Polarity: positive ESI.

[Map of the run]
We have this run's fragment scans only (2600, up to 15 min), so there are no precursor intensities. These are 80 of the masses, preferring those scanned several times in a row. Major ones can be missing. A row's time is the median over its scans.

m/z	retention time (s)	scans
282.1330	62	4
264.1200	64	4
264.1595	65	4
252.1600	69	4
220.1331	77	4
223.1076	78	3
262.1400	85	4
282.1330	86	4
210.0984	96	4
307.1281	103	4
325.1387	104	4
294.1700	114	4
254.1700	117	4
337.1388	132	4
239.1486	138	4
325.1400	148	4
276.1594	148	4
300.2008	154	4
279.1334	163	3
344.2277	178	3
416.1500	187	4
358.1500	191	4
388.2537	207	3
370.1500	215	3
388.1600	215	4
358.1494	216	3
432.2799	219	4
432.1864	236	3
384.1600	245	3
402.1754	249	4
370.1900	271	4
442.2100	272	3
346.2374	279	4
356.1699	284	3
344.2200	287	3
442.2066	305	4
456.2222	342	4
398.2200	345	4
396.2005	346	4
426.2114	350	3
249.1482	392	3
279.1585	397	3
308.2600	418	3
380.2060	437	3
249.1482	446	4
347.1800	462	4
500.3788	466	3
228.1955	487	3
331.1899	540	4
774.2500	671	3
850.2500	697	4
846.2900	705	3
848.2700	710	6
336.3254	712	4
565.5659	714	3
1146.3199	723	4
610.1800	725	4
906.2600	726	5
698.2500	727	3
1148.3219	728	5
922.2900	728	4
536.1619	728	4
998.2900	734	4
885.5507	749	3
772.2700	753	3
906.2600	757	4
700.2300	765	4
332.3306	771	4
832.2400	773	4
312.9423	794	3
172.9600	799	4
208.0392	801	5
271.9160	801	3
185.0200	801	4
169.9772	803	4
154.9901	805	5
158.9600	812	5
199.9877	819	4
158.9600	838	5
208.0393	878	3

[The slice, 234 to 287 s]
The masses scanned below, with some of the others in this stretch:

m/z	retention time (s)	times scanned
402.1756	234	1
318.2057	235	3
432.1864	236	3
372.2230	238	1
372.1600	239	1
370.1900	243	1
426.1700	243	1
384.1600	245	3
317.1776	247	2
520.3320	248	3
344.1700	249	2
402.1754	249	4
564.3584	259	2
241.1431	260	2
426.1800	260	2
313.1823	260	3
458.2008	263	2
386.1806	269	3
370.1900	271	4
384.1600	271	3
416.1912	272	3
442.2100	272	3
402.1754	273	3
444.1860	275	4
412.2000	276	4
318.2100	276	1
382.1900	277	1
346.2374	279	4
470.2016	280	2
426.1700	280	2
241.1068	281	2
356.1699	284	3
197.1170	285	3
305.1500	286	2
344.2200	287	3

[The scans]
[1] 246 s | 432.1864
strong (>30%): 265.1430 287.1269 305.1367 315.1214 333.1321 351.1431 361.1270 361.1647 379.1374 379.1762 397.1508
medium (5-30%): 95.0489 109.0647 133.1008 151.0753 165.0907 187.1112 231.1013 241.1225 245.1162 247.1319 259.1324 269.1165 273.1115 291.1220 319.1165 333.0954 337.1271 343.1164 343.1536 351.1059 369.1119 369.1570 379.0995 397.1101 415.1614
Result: Ion C19H30NO10+, likely [M+NH4]+ of C19H26O10; structure open. (p = 0.96).
Peak formulas, by exact mass:
379.1374 = C19H23O8+
361.1270 = C19H21O7+
351.1431 = C18H23O7+
351.1059 = C17H19O8+
343.1164 = C19H19O6+
337.1271 = C17H21O7+
333.1321 = C18H21O6+
333.0954 = C17H17O7+
319.1165 = C17H19O6+
315.1214 = C18H19O5+
305.1367 = C17H21O5+
291.1220 = C16H19O5+
287.1269 = C17H19O4+
273.1115 = C16H17O4+
269.1165 = C17H17O3+
265.1430 = C15H21O4+
259.1324 = C16H19O3+
247.1319 = C15H19O3+
241.1225 = C16H17O2+
231.1013 = C14H15O3+
187.1112 = C13H15O+
165.0907 = C10H13O2+
151.0753 = C9H11O2+
133.1008 = C10H13+
109.0647 = C7H9O+
95.0489 = C6H7O+

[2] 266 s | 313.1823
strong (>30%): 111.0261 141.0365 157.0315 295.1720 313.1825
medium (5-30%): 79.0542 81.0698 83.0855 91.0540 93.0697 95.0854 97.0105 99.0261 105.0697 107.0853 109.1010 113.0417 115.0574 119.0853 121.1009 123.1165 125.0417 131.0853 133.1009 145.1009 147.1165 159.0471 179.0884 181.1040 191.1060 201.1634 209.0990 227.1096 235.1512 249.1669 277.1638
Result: Tentative composition C17H29O3S+. (p = 0.85).
Peak formulas, by exact mass:
313.1825 = precursor
295.1720 = C17H27O2S+
249.1669 = C16H25S+
235.1512 = C15H23S+
227.1096 = C12H19O2S+
209.0990 = C12H17OS+
201.1634 = C15H21+
191.1060 = C12H15O2+
181.1040 = C11H17S+
179.0884 = C11H15S+
159.0471 = C7H11O2S+
157.0315 = C7H9O2S+
147.1165 = C11H15+
145.1009 = C11H13+
141.0365 = C7H9OS+
133.1009 = C10H13+
131.0853 = C10H11+
125.0417 = C7H9S+
123.1165 = C9H15+
121.1009 = C9H13+
119.0853 = C9H11+
115.0574 = C6H11S+
113.0417 = C6H9S+
111.0261 = C6H7S+
109.1010 = C8H13+
107.0853 = C8H11+
105.0697 = C8H9+
99.0261 = C5H7S+
97.0105 = C5H5S+
95.0854 = C7H11+
93.0697 = C7H9+
91.0540 = C7H7+
83.0855 = C6H11+
81.0698 = C6H9+
79.0542 = C6H7+

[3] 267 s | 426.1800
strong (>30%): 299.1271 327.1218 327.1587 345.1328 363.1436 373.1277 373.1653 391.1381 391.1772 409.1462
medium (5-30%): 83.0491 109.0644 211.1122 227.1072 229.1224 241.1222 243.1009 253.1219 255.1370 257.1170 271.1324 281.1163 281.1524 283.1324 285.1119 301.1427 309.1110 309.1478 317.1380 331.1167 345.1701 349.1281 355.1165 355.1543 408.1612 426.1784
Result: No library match. Formula: undetermined. By mass alone: 109.0644 C7H9O+, 83.0491 C5H7O+.

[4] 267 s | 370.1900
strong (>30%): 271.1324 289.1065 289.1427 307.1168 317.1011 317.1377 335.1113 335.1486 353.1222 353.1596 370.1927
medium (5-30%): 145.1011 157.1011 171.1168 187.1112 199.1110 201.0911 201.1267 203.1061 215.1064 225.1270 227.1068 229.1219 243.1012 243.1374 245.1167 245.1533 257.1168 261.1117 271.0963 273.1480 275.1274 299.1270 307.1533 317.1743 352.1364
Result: Reads as calcium adduct ion (CaC17H32NO5+). (p = 0.68)

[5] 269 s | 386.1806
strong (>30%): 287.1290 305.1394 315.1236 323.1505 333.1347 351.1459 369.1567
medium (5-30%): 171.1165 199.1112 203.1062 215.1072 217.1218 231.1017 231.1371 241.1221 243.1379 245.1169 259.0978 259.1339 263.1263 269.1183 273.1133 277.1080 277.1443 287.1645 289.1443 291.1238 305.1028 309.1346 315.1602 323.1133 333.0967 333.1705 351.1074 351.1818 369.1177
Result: The ion is C18H28NO8+. This scan alone may not settle the call.

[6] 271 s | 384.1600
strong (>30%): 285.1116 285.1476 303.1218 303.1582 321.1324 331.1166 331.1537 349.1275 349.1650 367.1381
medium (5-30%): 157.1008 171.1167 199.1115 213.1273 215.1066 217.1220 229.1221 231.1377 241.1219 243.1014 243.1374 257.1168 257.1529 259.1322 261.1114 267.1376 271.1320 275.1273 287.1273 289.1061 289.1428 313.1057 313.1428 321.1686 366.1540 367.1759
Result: Reads as calcium adduct ion (CaC13H32N2O6S+). (p = 0.72)

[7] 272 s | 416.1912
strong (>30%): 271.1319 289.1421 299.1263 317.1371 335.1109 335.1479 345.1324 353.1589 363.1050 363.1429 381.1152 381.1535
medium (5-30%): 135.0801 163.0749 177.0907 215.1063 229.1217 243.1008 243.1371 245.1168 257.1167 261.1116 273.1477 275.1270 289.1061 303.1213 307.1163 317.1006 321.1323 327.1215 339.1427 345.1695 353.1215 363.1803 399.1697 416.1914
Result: Ion C19H30NO9+, likely [M+NH4]+ of C19H26O9; structure open. (p = 0.89).
Peak formulas, by exact mass:
416.1914 = precursor
381.1535 = C19H25O8+
363.1429 = C19H23O7+
353.1589 = C18H25O7+
353.1215 = C17H21O8+
345.1324 = C19H21O6+
339.1427 = C17H23O7+
335.1479 = C18H23O6+
335.1109 = C17H19O7+
327.1215 = C19H19O5+
321.1323 = C17H21O6+
317.1371 = C18H21O5+
317.1006 = C17H17O6+
307.1163 = C16H19O6+
303.1213 = C17H19O5+
299.1263 = C18H19O4+
289.1421 = C17H21O4+
289.1061 = C16H17O5+
275.1270 = C16H19O4+
273.1477 = C17H21O3+
271.1319 = C17H19O3+
257.1167 = C16H17O3+
243.1371 = C16H19O2+
215.1063 = C14H15O2+
177.0907 = C11H13O2+
163.0749 = C10H11O2+
135.0801 = C9H11O+

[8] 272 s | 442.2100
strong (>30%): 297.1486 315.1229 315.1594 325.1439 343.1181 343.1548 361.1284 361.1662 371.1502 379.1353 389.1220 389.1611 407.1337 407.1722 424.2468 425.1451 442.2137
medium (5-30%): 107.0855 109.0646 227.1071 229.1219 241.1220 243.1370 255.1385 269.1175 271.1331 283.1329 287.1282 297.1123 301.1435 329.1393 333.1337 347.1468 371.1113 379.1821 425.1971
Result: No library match. Formula: undetermined. Mass differences fit H2O + NH3 to 407.1722. By mass alone: 109.0646 C7H9O+, 107.0855 C8H11+.

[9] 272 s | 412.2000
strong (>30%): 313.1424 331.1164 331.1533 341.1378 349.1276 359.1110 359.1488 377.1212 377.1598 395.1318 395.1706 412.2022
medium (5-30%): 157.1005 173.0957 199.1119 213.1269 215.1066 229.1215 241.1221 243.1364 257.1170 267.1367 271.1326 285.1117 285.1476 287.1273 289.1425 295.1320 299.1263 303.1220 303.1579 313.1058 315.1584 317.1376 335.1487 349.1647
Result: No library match. Formula: undetermined. By mass alone: 157.1005 C12H13+.

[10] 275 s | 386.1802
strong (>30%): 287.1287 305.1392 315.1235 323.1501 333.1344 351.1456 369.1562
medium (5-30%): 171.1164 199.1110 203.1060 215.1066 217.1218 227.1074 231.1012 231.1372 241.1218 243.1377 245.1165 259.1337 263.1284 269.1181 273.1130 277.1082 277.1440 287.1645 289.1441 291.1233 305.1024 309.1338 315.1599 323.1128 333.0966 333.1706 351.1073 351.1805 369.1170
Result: The ion is C18H28NO8+. This scan alone may not settle the call.

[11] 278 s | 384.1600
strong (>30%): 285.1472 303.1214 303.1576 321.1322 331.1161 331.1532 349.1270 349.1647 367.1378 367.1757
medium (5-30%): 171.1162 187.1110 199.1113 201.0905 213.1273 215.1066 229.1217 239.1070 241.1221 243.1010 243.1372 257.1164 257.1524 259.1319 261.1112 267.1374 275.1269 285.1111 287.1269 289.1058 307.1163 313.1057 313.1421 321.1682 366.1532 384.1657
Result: Reads as calcium adduct ion (CaC13H32N2O6S+). (p = 0.72)

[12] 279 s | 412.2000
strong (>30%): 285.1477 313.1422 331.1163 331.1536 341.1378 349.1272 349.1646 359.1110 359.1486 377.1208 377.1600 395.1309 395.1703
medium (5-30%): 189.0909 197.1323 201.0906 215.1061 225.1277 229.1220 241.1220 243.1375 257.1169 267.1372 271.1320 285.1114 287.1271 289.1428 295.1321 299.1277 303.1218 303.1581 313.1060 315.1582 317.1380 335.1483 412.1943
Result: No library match. Formula: undetermined.

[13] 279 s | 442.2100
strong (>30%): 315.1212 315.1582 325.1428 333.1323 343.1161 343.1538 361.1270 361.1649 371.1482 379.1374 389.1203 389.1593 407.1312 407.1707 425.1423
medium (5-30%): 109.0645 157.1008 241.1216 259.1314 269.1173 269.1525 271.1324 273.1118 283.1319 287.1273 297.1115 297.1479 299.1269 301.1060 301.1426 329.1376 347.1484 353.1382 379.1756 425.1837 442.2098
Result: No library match. Formula: undetermined. Mass differences fit NH3 to 425.1837. By mass alone: 157.1008 C12H13+, 109.0645 C7H9O+.

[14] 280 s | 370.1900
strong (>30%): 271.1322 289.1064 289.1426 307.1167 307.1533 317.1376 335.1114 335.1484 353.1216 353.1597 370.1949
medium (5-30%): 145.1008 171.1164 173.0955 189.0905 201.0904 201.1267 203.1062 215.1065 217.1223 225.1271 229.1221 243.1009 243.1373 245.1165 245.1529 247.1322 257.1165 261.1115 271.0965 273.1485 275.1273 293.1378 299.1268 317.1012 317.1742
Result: Reads as calcium adduct ion (CaC17H32NO5+). (p = 0.68)

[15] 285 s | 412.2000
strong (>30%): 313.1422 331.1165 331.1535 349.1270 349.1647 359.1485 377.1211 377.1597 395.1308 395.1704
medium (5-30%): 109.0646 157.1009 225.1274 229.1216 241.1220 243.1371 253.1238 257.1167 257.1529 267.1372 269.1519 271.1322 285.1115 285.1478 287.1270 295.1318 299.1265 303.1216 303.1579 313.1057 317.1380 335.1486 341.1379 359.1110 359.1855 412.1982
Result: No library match. Formula: undetermined. By mass alone: 157.1009 C12H13+, 109.0646 C7H9O+.

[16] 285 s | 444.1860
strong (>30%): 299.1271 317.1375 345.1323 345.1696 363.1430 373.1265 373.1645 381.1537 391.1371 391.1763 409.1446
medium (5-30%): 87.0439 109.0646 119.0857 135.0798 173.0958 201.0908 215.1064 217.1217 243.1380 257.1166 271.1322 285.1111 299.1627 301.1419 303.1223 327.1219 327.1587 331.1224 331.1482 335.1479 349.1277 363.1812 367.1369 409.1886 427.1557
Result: Ion C20H30NO10+, likely [M+NH4]+ of C20H26O10; structure open. (p = 0.96).
Peak formulas, by exact mass:
391.1371 = C20H23O8+
381.1537 = C19H25O8+
373.1265 = C20H21O7+
367.1369 = C18H23O8+
363.1430 = C19H23O7+
349.1277 = C18H21O7+
345.1323 = C19H21O6+
335.1479 = C18H23O6+
327.1219 = C19H19O5+
317.1375 = C18H21O5+
303.1223 = C17H19O5+
301.1419 = C18H21O4+
299.1627 = C19H23O3+
299.1271 = C18H19O4+
285.1111 = C17H17O4+
271.1322 = C17H19O3+
243.1380 = C16H19O2+
217.1217 = C14H17O2+
215.1064 = C14H15O2+
201.0908 = C13H13O2+
173.0958 = C12H13O+
135.0798 = C9H11O+
119.0857 = C9H11+
109.0646 = C7H9O+
87.0439 = C4H7O2+

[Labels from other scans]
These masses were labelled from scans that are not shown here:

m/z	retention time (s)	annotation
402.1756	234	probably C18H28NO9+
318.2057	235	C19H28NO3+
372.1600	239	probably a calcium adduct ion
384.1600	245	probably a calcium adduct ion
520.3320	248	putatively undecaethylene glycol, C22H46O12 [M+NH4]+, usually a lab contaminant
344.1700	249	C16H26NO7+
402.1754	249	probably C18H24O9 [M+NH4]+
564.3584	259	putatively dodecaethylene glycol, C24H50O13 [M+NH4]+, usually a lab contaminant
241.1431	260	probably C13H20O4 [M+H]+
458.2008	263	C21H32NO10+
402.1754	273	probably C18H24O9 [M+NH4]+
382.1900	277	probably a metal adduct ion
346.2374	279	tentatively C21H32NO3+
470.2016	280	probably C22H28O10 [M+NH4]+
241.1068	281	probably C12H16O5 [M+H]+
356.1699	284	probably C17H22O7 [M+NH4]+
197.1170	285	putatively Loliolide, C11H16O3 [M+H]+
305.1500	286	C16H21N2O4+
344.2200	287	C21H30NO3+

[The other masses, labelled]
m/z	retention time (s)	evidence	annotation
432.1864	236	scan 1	probably C19H26O10 [M+NH4]+
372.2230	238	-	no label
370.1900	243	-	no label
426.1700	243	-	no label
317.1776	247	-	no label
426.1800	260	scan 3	no label
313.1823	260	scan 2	tentatively C17H29O3S+
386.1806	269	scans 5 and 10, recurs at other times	probably C18H28NO8+ (perhaps background, or a peak's tail)
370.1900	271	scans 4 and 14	probably a calcium adduct ion
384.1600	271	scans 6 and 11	probably a calcium adduct ion
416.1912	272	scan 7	probably C19H26O9 [M+NH4]+
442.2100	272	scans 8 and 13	no label
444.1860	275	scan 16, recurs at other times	probably C20H26O10 [M+NH4]+ (perhaps background, or a peak's tail)
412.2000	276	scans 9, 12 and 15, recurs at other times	no label (perhaps background, or a peak's tail)
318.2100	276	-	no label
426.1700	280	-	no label